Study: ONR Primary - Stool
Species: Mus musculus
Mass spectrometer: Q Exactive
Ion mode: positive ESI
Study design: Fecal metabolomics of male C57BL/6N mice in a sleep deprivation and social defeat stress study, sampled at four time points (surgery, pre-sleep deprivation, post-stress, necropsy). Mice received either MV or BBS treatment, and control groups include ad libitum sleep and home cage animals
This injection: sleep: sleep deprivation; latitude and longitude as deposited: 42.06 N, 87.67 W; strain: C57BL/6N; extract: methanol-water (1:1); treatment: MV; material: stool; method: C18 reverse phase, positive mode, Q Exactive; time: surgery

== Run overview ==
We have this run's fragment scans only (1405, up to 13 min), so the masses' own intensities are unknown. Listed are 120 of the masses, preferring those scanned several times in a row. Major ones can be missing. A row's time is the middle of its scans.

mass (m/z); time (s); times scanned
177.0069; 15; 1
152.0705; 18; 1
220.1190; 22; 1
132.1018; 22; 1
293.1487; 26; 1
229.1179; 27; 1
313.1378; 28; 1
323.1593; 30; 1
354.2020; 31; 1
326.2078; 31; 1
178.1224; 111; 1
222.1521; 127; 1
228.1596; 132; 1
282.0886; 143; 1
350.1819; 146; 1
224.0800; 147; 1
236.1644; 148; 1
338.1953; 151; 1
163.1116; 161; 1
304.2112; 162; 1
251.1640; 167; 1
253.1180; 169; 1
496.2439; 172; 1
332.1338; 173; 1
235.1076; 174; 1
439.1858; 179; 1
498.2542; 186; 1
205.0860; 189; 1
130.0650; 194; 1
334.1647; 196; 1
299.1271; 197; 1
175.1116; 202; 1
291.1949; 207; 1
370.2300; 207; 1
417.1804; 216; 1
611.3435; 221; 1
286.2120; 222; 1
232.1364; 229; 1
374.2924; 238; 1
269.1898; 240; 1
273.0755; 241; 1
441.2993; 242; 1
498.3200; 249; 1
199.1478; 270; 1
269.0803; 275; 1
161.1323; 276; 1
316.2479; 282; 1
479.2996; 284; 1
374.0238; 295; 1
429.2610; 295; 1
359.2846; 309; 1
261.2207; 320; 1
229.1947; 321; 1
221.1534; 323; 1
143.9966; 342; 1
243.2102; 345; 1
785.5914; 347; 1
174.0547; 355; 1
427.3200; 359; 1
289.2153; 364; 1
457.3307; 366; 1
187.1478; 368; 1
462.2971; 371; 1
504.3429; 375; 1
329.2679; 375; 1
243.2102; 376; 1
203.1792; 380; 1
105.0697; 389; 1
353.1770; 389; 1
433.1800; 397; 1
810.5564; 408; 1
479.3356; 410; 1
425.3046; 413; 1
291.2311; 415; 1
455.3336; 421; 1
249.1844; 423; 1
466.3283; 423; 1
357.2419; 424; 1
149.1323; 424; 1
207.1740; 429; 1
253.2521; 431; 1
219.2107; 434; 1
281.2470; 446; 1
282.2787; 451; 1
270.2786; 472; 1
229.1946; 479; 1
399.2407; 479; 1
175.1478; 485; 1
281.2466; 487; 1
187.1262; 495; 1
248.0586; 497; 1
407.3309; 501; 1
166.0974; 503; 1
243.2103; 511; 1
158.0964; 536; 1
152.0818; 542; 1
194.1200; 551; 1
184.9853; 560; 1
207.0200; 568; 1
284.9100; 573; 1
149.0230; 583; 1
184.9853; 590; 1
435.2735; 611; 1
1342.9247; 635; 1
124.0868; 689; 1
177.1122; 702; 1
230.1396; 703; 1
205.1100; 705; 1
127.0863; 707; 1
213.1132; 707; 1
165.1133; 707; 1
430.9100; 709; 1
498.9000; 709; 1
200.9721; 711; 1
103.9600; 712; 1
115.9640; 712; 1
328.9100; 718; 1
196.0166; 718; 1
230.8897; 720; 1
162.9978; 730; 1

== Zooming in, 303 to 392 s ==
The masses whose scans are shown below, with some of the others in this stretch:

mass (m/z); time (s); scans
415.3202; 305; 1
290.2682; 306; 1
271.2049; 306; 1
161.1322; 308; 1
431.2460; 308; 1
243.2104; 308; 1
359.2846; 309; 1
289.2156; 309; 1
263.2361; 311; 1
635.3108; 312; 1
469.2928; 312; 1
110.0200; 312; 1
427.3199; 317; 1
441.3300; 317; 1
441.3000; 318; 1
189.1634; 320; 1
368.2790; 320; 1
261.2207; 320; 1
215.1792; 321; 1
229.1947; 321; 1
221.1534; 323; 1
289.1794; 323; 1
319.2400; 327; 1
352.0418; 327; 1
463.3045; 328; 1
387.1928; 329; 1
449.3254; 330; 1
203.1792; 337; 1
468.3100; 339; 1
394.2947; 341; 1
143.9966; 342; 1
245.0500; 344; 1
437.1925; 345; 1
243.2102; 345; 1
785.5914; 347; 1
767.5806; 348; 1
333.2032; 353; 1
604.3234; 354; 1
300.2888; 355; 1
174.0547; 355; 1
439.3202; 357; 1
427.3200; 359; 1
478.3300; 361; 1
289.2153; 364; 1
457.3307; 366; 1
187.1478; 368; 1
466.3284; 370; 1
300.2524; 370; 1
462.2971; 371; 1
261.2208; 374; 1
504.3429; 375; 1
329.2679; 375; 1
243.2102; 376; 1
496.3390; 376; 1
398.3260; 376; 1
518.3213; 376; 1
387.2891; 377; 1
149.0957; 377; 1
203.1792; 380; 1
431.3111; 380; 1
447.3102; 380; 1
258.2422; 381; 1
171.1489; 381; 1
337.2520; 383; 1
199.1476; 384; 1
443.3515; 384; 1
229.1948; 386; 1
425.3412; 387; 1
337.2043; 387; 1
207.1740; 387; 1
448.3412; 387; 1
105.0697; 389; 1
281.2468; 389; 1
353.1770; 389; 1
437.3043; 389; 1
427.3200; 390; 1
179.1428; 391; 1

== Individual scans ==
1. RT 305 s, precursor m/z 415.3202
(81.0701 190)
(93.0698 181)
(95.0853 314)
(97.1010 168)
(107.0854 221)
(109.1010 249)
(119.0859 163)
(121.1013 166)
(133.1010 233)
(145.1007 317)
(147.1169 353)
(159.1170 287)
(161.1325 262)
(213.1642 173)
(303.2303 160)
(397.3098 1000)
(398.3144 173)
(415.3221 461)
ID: Ion formula C27H43O3+; adduct and structure open. Confidence 1.00. Likely class: Steroids and steroid derivatives.
Peak formulas, by exact mass: 415.3221 precursor; 397.3098 C27H41O2+ (loss of H2O); 213.1642 C16H21+; 161.1325 C12H17+; 159.1170 C12H15+; 147.1169 C11H15+; 145.1007 C11H13+; 133.1010 C10H13+; 121.1013 C9H13+; 119.0859 C9H11+; 109.1010 C8H13+; 107.0854 C8H11+; 97.1010 C7H13+; 95.0853 C7H11+; 93.0698 C7H9+; 81.0701 C6H9+

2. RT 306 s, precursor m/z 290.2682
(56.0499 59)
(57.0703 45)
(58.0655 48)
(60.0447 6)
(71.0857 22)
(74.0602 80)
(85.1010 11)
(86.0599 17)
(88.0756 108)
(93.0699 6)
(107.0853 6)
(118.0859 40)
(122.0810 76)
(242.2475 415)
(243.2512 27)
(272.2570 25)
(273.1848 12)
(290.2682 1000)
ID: Ion formula C16H36NO3+; adduct and structure open. Confidence 0.99. Likely class: Organonitrogen compounds.
Peak formulas, by exact mass: 290.2682 precursor; 242.2475 C15H32NO+ (loss of CH4O2); 122.0810 C4H12NO3+; 118.0859 C5H12NO2+; 88.0756 C4H10NO+; 86.0599 C4H8NO+; 74.0602 C3H8NO+; 71.0857 C5H11+; 58.0655 C3H8N+; 57.0703 C4H9+; 56.0499 C3H6N+

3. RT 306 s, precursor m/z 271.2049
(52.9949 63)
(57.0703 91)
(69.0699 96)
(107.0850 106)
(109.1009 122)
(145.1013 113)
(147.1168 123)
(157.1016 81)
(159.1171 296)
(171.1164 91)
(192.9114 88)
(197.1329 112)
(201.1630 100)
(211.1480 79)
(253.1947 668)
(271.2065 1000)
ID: Ion formula C19H27O+; adduct and structure open. Confidence 1.00. Likely class: Steroids and steroid derivatives.
Peak formulas, by exact mass: 271.2065 precursor; 253.1947 C19H25+ (loss of H2O); 211.1480 C16H19+ (loss of C3H8O); 201.1630 C15H21+ (loss of C4H6O); 197.1329 C15H17+ (loss of C4H10O); 171.1164 C13H15+; 159.1171 C12H15+; 157.1016 C12H13+; 147.1168 C11H15+; 145.1013 C11H13+; 109.1009 C8H13+; 107.0850 C8H11+; 69.0699 C5H9+; 57.0703 C4H9+

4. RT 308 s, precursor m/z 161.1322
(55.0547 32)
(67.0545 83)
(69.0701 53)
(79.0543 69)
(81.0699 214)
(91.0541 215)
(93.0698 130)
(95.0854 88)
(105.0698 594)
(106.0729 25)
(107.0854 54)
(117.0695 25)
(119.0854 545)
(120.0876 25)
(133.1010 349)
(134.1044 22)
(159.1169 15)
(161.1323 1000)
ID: Ion formula C12H17+; adduct and structure open. Confidence 0.99.
Peak formulas, by exact mass: 161.1323 precursor; 133.1010 C10H13+ (loss of C2H4); 119.0854 C9H11+ (loss of C3H6); 117.0695 C9H9+ (loss of C3H8); 107.0854 C8H11+ (loss of C4H6); 105.0698 C8H9+ (loss of C4H8); 95.0854 C7H11+ (loss of C5H6); 93.0698 C7H9+ (loss of C5H8); 91.0541 C7H7+ (loss of C5H10); 81.0699 C6H9+ (loss of C6H8); 79.0543 C6H7+ (loss of C6H10); 69.0701 C5H9+ (loss of C7H8); 67.0545 C5H7+ (loss of C7H10); 55.0547 C4H7+

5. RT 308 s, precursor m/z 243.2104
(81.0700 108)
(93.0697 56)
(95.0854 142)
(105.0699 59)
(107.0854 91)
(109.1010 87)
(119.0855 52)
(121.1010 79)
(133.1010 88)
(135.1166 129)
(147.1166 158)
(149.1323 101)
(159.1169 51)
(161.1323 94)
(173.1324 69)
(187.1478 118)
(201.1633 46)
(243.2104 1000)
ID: Ion formula C18H27+; adduct and structure open. Confidence 1.00.
Peak formulas, by exact mass: 243.2104 precursor; 201.1633 C15H21+ (loss of C3H6); 187.1478 C14H19+ (loss of C4H8); 173.1324 C13H17+ (loss of C5H10); 161.1323 C12H17+ (loss of C6H10); 159.1169 C12H15+ (loss of C6H12); 149.1323 C11H17+ (loss of C7H10); 147.1166 C11H15+ (loss of C7H12); 135.1166 C10H15+; 133.1010 C10H13+; 121.1010 C9H13+; 119.0855 C9H11+; 109.1010 C8H13+; 107.0854 C8H11+; 105.0699 C8H9+; 95.0854 C7H11+; 93.0697 C7H9+; 81.0700 C6H9+

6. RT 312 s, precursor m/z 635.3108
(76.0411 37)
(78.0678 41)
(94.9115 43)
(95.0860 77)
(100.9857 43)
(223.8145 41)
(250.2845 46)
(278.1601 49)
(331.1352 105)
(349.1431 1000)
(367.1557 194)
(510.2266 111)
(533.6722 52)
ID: Fragments with one fitting formula: 95.0860 C7H11+. Ranked ion formulas (unconfirmed): C39H43N2O6+, score 0.22. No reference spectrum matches.

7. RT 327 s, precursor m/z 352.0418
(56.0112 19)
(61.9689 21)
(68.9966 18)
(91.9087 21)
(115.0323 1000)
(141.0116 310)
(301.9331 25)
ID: [M+H]+ of C14H13N3O4S2; best candidate, uncertain: Meloxicam, Cc1cnc(NC(=O)C2=C(O)c3ccccc3S(=O)(=O)N2C)s1. Confidence 0.62. Likely class: Benzothiazines.
Chance of each structure for C14H13N3O4S2 [M+H]+: 0.79 Meloxicam, Cc1cnc(NC(=O)C2=C(O)c3ccccc3S(=O)(=O)N2C)s1; 0.21 something else
Peak formulas, by exact mass: 141.0116 C5H5N2OS+; 115.0323 C4H7N2S+

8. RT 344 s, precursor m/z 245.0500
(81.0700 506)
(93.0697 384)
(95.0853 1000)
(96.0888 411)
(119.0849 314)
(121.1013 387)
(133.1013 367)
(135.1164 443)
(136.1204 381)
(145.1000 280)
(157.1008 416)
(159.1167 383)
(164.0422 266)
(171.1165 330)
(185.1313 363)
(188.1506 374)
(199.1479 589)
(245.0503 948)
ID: Formula: undetermined. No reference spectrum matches.

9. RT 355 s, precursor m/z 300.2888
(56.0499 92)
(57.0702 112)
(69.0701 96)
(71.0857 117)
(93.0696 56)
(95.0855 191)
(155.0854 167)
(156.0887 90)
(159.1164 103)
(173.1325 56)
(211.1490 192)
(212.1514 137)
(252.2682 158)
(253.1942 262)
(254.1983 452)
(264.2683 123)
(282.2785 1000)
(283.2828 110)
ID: Ion formula C18H38NO2+; adduct and structure open. Confidence 1.00.
Peak formulas, by exact mass: 282.2785 C18H36NO+ (loss of H2O); 264.2683 C18H34N+ (loss of 2 H2O); 252.2682 C17H34N+ (loss of CH4O2); 95.0855 C7H11+; 93.0696 C7H9+; 71.0857 C5H11+; 69.0701 C5H9+; 57.0702 C4H9+; 56.0499 C3H6N+

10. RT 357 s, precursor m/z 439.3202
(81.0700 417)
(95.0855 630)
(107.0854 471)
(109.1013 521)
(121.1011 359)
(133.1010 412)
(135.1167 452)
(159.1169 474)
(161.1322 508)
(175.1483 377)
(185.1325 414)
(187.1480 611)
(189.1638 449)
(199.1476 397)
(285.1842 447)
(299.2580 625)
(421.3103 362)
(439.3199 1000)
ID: Tentative composition C29H43O3+. Confidence 0.59.
Peak formulas, by exact mass: 439.3199 precursor; 421.3103 C29H41O2+ (loss of H2O); 299.2580 C18H35O3+; 285.1842 C19H25O2+; 199.1476 C15H19+; 189.1638 C14H21+; 187.1480 C14H19+; 185.1325 C14H17+; 175.1483 C13H19+; 161.1322 C12H17+; 159.1169 C12H15+; 135.1167 C10H15+; 133.1010 C10H13+; 121.1011 C9H13+; 109.1013 C8H13+; 107.0854 C8H11+; 95.0855 C7H11+; 81.0700 C6H9+

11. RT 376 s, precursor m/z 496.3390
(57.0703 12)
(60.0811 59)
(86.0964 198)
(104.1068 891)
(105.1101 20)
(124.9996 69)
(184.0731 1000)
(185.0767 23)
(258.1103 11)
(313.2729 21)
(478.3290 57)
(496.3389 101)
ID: [M+H]+ of LPC 16:0, C24H50NO7P (rule-based lipid annotation). The spectrum gives chain length, not branching or attachment site.
Peak formulas, by exact mass: 496.3389 precursor; 478.3290 C24H49NO6P+ (loss of H2O); 184.0731 C5H15NO4P+; 124.9996 C2H6O4P+; 104.1068 C5H14NO+; 86.0964 C5H12N+; 60.0811 C3H10N+

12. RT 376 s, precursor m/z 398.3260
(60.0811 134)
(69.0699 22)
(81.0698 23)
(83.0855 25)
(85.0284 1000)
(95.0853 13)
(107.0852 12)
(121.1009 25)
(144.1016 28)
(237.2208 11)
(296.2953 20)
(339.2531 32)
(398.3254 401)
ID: Ion formula C23H44NO4+; adduct and structure open. Confidence 1.00. Likely class: Fatty Acyls.
Peak formulas, by exact mass: 398.3254 precursor; 85.0284 C4H5O2+; 60.0811 C3H10N+

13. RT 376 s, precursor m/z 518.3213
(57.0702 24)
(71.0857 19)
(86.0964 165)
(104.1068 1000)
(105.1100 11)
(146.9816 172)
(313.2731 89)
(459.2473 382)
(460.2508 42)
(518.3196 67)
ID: Comes out with scan 11, and the two masses fit one molecule, C24H50NO7P, as [M+H]+ there and [M+Na]+ here. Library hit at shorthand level: LPC 16:0 | C24H50NO7P | [M+Na]+. The spectrum gives chain length, not branching or attachment site. Class: lysophosphatidylcholine.
Peak formulas, by exact mass: 518.3196 precursor; 459.2473 C21H41NaO7P+ (loss of C3H9N); 313.2731 C19H37O3+; 146.9816 C2H5NaO4P+; 104.1068 C5H14NO+; 86.0964 C5H12N+; 71.0857 C5H11+; 57.0702 C4H9+

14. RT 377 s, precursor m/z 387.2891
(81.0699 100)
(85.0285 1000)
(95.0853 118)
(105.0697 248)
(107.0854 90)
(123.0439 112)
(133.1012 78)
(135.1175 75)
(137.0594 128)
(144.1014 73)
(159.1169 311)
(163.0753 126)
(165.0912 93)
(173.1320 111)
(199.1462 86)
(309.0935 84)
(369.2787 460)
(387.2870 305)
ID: Ion formula C25H39O3+; adduct and structure open. Confidence 0.97.
Peak formulas, by exact mass: 387.2870 precursor; 369.2787 C25H37O2+ (loss of H2O); 173.1320 C13H17+; 165.0912 C10H13O2+; 163.0753 C10H11O2+; 159.1169 C12H15+; 137.0594 C8H9O2+; 135.1175 C10H15+; 133.1012 C10H13+; 123.0439 C7H7O2+; 107.0854 C8H11+; 105.0697 C8H9+; 95.0853 C7H11+; 85.0285 C4H5O2+; 81.0699 C6H9+

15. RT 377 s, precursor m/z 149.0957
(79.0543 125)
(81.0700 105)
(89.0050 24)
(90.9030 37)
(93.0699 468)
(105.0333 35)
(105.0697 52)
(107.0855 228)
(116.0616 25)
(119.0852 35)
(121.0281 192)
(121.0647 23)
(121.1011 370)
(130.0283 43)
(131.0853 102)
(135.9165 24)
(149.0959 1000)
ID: Ion formula C10H13O+; adduct and structure open. Confidence 1.00.
Peak formulas, by exact mass: 149.0959 precursor; 131.0853 C10H11+ (loss of H2O); 121.1011 C9H13+ (loss of CO); 121.0647 C8H9O+ (loss of C2H4); 119.0852 C9H11+ (loss of CH2O); 107.0855 C8H11+ (loss of C2H2O); 105.0697 C8H9+ (loss of C2H4O); 105.0333 C7H5O+ (loss of C3H8); 93.0699 C7H9+ (loss of C3H4O); 81.0700 C6H9+ (loss of C4H4O); 79.0543 C6H7+ (loss of C4H6O)

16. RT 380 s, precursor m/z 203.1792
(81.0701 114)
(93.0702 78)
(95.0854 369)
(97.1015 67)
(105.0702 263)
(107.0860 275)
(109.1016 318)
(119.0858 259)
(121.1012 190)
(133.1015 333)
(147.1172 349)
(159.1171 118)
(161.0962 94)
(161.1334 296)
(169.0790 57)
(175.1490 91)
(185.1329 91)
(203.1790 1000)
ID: Ion formula C15H23+; adduct and structure open. Confidence 1.00.
Peak formulas, by exact mass: 203.1790 precursor; 175.1490 C13H19+ (loss of C2H4); 159.1171 C12H15+ (loss of C3H8); 147.1172 C11H15+ (loss of C4H8); 133.1015 C10H13+ (loss of C5H10); 121.1012 C9H13+ (loss of C6H10); 119.0858 C9H11+ (loss of C6H12); 109.1016 C8H13+ (loss of C7H10); 107.0860 C8H11+ (loss of C7H12); 105.0702 C8H9+ (loss of C7H14); 97.1015 C7H13+; 95.0854 C7H11+; 93.0702 C7H9+; 81.0701 C6H9+

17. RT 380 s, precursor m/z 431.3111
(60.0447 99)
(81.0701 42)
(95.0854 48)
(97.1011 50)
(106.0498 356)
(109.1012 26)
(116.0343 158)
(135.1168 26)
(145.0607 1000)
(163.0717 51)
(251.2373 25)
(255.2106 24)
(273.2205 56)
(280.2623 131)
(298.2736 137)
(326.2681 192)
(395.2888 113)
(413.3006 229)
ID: C22H43N2O6+; most likely C22H42N2O6 as [M+H]+. No structure assigned. Confidence 0.99. Likely class: Carboxylic acids and derivatives.
Peak formulas, by exact mass: 413.3006 C22H41N2O5+ (loss of H2O); 395.2888 C22H39N2O4+ (loss of 2 H2O); 326.2681 C19H36NO3+; 298.2736 C18H36NO2+; 280.2623 C18H34NO+; 273.2205 C19H29O+; 163.0717 C5H11N2O4+; 145.0607 C5H9N2O3+; 116.0343 C4H6NO3+; 106.0498 C3H8NO3+; 97.1011 C7H13+; 95.0854 C7H11+; 81.0701 C6H9+; 60.0447 C2H6NO+

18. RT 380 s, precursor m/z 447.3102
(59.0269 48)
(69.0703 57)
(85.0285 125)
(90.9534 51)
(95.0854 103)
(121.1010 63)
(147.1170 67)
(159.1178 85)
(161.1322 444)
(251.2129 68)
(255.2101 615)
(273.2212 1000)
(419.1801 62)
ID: Ion formula C27H43O5+; adduct and structure open. Confidence 1.00.
Peak formulas, by exact mass: 273.2212 C19H29O+; 255.2101 C19H27+; 161.1322 C12H17+; 147.1170 C11H15+; 121.1010 C9H13+; 95.0854 C7H11+; 85.0285 C4H5O2+; 69.0703 C5H9+

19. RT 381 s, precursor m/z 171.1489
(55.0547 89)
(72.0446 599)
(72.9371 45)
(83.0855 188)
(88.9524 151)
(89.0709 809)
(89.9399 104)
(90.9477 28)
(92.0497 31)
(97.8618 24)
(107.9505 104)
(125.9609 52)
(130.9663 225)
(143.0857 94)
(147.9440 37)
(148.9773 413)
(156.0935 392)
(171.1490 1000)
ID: C9H19N2O+; most likely C9H18N2O as [M+H]+. No structure assigned. Confidence 0.90.
Chance of each structure for C9H18N2O [M+H]+: 0.27 3-Cyclohexyl-1,1-dimethylurea, CN(C)C(=O)NC1CCCCC1; 0.73 something else
Peak formulas, by exact mass: 171.1490 precursor; 89.0709 C3H9N2O+ (loss of C6H10); 83.0855 C6H11+ (loss of C3H8N2O); 72.0446 C3H6NO+ (loss of C6H13N); 55.0547 C4H7+

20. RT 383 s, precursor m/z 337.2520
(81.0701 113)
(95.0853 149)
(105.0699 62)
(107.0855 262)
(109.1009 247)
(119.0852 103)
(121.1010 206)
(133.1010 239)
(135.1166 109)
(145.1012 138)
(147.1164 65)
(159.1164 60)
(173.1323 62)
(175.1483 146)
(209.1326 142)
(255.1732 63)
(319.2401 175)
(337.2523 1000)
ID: Ion formula C24H33O+; adduct and structure open. Confidence 0.99.
Peak formulas, by exact mass: 337.2523 precursor; 255.1732 C18H23O+ (loss of C6H10); 209.1326 C16H17+; 175.1483 C13H19+; 173.1323 C13H17+; 159.1164 C12H15+; 147.1164 C11H15+; 145.1012 C11H13+; 135.1166 C10H15+; 133.1010 C10H13+; 121.1010 C9H13+; 119.0852 C9H11+; 109.1009 C8H13+; 107.0855 C8H11+; 105.0699 C8H9+; 95.0853 C7H11+; 81.0701 C6H9+

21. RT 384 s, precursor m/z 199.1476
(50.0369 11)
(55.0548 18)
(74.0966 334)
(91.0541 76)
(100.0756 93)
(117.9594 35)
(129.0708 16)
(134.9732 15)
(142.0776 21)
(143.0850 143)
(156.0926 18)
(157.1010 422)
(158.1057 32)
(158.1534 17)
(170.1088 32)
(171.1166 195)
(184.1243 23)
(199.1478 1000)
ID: Ion formula C15H19+; adduct and structure open. Confidence 1.00.
Peak formulas, by exact mass: 199.1478 precursor; 171.1166 C13H15+ (loss of C2H4); 157.1010 C12H13+ (loss of C3H6); 143.0850 C11H11+ (loss of C4H8); 91.0541 C7H7+; 55.0548 C4H7+

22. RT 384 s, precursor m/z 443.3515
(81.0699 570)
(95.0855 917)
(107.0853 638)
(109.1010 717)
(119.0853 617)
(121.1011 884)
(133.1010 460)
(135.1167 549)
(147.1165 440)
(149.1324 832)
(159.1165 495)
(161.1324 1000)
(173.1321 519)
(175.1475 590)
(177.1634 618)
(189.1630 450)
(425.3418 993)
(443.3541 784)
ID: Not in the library, but it fragments like 22-Hydoxy-2-hopen-1-one (CC(C)(O)C1CCC2(C)C1CCC1(C)C2CCC2C3(C)C(=O)C=CC(C)(C)C3CCC21C) offset by +1.9793 = +O -CH2. Formula C29H46O3, [M+H]+. The link is tentative.
Peak formulas, by exact mass: 443.3541 precursor; 425.3418 C29H45O2+ (loss of H2O); 189.1630 C14H21+; 177.1634 C13H21+; 175.1475 C13H19+; 173.1321 C13H17+; 161.1324 C12H17+; 159.1165 C12H15+; 149.1324 C11H17+; 147.1165 C11H15+; 135.1167 C10H15+; 133.1010 C10H13+; 121.1011 C9H13+; 119.0853 C9H11+; 109.1010 C8H13+; 107.0853 C8H11+; 95.0855 C7H11+; 81.0699 C6H9+

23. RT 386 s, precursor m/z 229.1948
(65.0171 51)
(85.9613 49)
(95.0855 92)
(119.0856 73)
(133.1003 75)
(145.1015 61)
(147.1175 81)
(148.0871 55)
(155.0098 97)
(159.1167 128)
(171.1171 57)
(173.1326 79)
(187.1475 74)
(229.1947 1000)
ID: Ion formula C17H25+; adduct and structure open. Confidence 0.96.
Chance of each structure: 0.07 Acetylcedrene, CC(=O)C1=C(C)C2CC3(C1)C(C)CCC3C2(C)C as [M+H-H2O]+; 0.03 CC1CC2C3C4C5CC6CC4(C65C)C3(C)C12C as [M+H]+ (in silico); 0.90 something else
Peak formulas, by exact mass: 229.1947 precursor; 187.1475 C14H19+ (loss of C3H6); 173.1326 C13H17+ (loss of C4H8); 171.1171 C13H15+ (loss of C4H10); 159.1167 C12H15+ (loss of C5H10); 147.1175 C11H15+ (loss of C6H10); 145.1015 C11H13+ (loss of C6H12); 133.1003 C10H13+ (loss of C7H12); 119.0856 C9H11+; 95.0855 C7H11+

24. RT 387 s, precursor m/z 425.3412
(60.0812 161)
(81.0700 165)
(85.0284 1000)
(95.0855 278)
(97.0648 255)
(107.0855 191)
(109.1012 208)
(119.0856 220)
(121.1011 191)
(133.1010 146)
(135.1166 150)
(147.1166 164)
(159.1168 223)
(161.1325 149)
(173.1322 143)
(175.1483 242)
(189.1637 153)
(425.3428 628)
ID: Elutes with scan 22, and together they fit one molecule, C29H46O3, as [M+H]+ there and [M+H-H2O]+ here. The ion is then C29H45O2+.
Peak formulas, by exact mass: 425.3428 precursor; 189.1637 C14H21+; 175.1483 C13H19+; 173.1322 C13H17+; 161.1325 C12H17+; 159.1168 C12H15+; 147.1166 C11H15+; 135.1166 C10H15+; 133.1010 C10H13+; 121.1011 C9H13+; 119.0856 C9H11+; 109.1012 C8H13+; 107.0855 C8H11+; 97.0648 C6H9O+; 95.0855 C7H11+; 85.0284 C4H5O2+; 81.0700 C6H9+

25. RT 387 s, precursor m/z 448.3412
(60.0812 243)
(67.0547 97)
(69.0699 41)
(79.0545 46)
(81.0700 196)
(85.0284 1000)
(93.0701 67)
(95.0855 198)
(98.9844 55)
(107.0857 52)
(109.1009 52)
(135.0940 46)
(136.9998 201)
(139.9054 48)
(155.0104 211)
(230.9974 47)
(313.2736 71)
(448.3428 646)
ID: Tentative: CAR 20:4 (C27H45NO4, [M+H]+). Class: acylcarnitine.
Peak formulas, by exact mass: 448.3428 precursor; 109.1009 C8H13+; 107.0857 C8H11+; 95.0855 C7H11+; 93.0701 C7H9+; 85.0284 C4H5O2+; 81.0700 C6H9+; 79.0545 C6H7+; 69.0699 C5H9+; 67.0547 C5H7+; 60.0812 C3H10N+

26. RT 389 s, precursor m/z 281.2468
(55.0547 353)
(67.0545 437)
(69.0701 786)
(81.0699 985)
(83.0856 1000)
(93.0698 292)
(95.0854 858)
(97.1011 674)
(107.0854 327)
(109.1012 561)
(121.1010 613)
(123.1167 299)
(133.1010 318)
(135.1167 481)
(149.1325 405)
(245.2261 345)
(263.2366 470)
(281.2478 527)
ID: Ion formula C18H33O2+; adduct and structure open. Confidence 1.00. Likely class: Fatty Acyls.
Peak formulas, by exact mass: 281.2478 precursor; 263.2366 C18H31O+ (loss of H2O); 245.2261 C18H29+ (loss of 2 H2O); 149.1325 C11H17+; 135.1167 C10H15+; 133.1010 C10H13+; 123.1167 C9H15+; 121.1010 C9H13+; 109.1012 C8H13+; 107.0854 C8H11+; 97.1011 C7H13+; 95.0854 C7H11+; 93.0698 C7H9+; 83.0856 C6H11+; 81.0699 C6H9+; 69.0701 C5H9+; 67.0545 C5H7+; 55.0547 C4H7+

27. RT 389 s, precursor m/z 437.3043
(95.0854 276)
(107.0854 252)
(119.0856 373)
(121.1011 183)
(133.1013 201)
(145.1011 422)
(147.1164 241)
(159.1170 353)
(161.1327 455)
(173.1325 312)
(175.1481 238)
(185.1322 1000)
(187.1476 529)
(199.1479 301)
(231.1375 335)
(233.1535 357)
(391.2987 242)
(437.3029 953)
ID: Ion formula C29H41O3+; adduct and structure open. Confidence 1.00.
Peak formulas, by exact mass: 437.3029 precursor; 391.2987 C28H39O+ (loss of CH2O2); 233.1535 C15H21O2+; 231.1375 C15H19O2+; 199.1479 C15H19+; 187.1476 C14H19+; 185.1322 C14H17+; 175.1481 C13H19+; 173.1325 C13H17+; 161.1327 C12H17+; 159.1170 C12H15+; 147.1164 C11H15+; 145.1011 C11H13+; 133.1013 C10H13+; 121.1011 C9H13+; 119.0856 C9H11+; 107.0854 C8H11+; 95.0854 C7H11+

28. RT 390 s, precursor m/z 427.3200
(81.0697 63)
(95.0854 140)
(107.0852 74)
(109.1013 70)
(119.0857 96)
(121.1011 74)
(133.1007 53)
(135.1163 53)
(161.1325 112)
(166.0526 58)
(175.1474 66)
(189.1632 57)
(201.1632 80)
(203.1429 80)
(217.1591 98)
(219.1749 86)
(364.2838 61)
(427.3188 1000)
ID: Ion formula C28H43O3+; adduct and structure open. Confidence 0.99.
Peak formulas, by exact mass: 427.3188 precursor; 219.1749 C15H23O+; 217.1591 C15H21O+; 203.1429 C14H19O+; 201.1632 C15H21+; 189.1632 C14H21+; 175.1474 C13H19+; 161.1325 C12H17+; 135.1163 C10H15+; 133.1007 C10H13+; 121.1011 C9H13+; 119.0857 C9H11+; 109.1013 C8H13+; 107.0852 C8H11+; 95.0854 C7H11+; 81.0697 C6H9+

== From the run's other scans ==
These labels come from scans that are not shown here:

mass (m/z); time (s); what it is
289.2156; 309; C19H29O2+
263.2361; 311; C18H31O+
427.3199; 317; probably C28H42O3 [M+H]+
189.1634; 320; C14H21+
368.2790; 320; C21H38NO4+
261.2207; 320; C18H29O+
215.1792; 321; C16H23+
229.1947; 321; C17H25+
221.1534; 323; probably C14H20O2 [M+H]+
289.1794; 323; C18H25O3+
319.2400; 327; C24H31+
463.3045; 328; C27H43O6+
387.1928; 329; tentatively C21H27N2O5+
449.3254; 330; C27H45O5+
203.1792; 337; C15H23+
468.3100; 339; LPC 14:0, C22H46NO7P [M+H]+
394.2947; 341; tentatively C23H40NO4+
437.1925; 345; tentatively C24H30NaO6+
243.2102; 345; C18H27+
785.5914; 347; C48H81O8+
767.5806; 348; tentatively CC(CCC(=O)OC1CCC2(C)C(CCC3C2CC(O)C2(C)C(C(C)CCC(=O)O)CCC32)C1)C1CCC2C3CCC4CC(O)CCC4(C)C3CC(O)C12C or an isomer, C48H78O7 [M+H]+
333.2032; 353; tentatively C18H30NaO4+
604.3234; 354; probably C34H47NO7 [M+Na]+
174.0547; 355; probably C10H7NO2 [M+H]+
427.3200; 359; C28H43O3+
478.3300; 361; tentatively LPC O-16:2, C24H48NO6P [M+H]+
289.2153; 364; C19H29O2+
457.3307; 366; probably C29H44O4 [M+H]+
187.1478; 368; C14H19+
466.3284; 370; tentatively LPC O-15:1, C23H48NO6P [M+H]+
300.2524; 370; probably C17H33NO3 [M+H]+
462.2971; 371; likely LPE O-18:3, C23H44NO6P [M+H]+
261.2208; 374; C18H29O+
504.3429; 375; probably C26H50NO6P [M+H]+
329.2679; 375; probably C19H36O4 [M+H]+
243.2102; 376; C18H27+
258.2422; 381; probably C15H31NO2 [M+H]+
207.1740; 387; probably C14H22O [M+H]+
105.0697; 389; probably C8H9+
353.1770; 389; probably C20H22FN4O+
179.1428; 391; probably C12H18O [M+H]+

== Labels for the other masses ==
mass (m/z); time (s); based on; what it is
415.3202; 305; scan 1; C27H43O3+
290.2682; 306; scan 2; C16H36NO3+
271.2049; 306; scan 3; C19H27O+
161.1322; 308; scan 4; C12H17+
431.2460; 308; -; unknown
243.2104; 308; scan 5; C18H27+
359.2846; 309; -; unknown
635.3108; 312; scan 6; unknown
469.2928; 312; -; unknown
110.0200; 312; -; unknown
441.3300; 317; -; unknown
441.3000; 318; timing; probably [2M+H]+ of the molecule that gives 221.1534 (C14H20O2)
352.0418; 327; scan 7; tentatively Meloxicam, C14H13N3O4S2 [M+H]+
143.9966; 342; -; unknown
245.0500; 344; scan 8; unknown
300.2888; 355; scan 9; C18H38NO2+
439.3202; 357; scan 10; tentatively C29H43O3+
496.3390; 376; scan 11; LPC 16:0, C24H50NO7P [M+H]+
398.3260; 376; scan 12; C23H44NO4+
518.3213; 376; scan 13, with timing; probably [M+Na]+ of the molecule that gives 496.3390 (LPC 16:0)
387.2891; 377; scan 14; C25H39O3+
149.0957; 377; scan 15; C10H13O+
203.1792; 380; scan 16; C15H23+
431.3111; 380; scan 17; probably C22H42N2O6 [M+H]+
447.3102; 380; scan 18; C27H43O5+
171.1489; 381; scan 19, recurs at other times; probably C9H18N2O [M+H]+ (perhaps background, or a peak's tail)
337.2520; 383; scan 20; C24H33O+
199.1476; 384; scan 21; C15H19+
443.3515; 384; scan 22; probably C29H46O3 [M+H]+
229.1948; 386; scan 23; C17H25+
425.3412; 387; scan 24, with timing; probably [M+H-H2O]+ of the molecule that gives 443.3515 (C29H46O3)
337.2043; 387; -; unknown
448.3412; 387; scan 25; tentatively CAR 20:4 or an isomer, C27H45NO4 [M+H]+
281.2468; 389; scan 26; C18H33O2+
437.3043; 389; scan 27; C29H41O3+
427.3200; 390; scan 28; C28H43O3+

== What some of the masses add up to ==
- At 323 s, 2 masses probably come from one molecule, C14H20O2: 221.1534 [M+H]+ and 441.3000 [2M+H]+.
- At 376 s, 2 masses probably come from one molecule, LPC 16:0 (C24H50NO7P): 496.3390 [M+H]+ and 518.3213 [M+Na]+.
- At 384 s, 2 masses probably come from one molecule, C29H46O3: 443.3515 [M+H]+ and 425.3412 [M+H-H2O]+.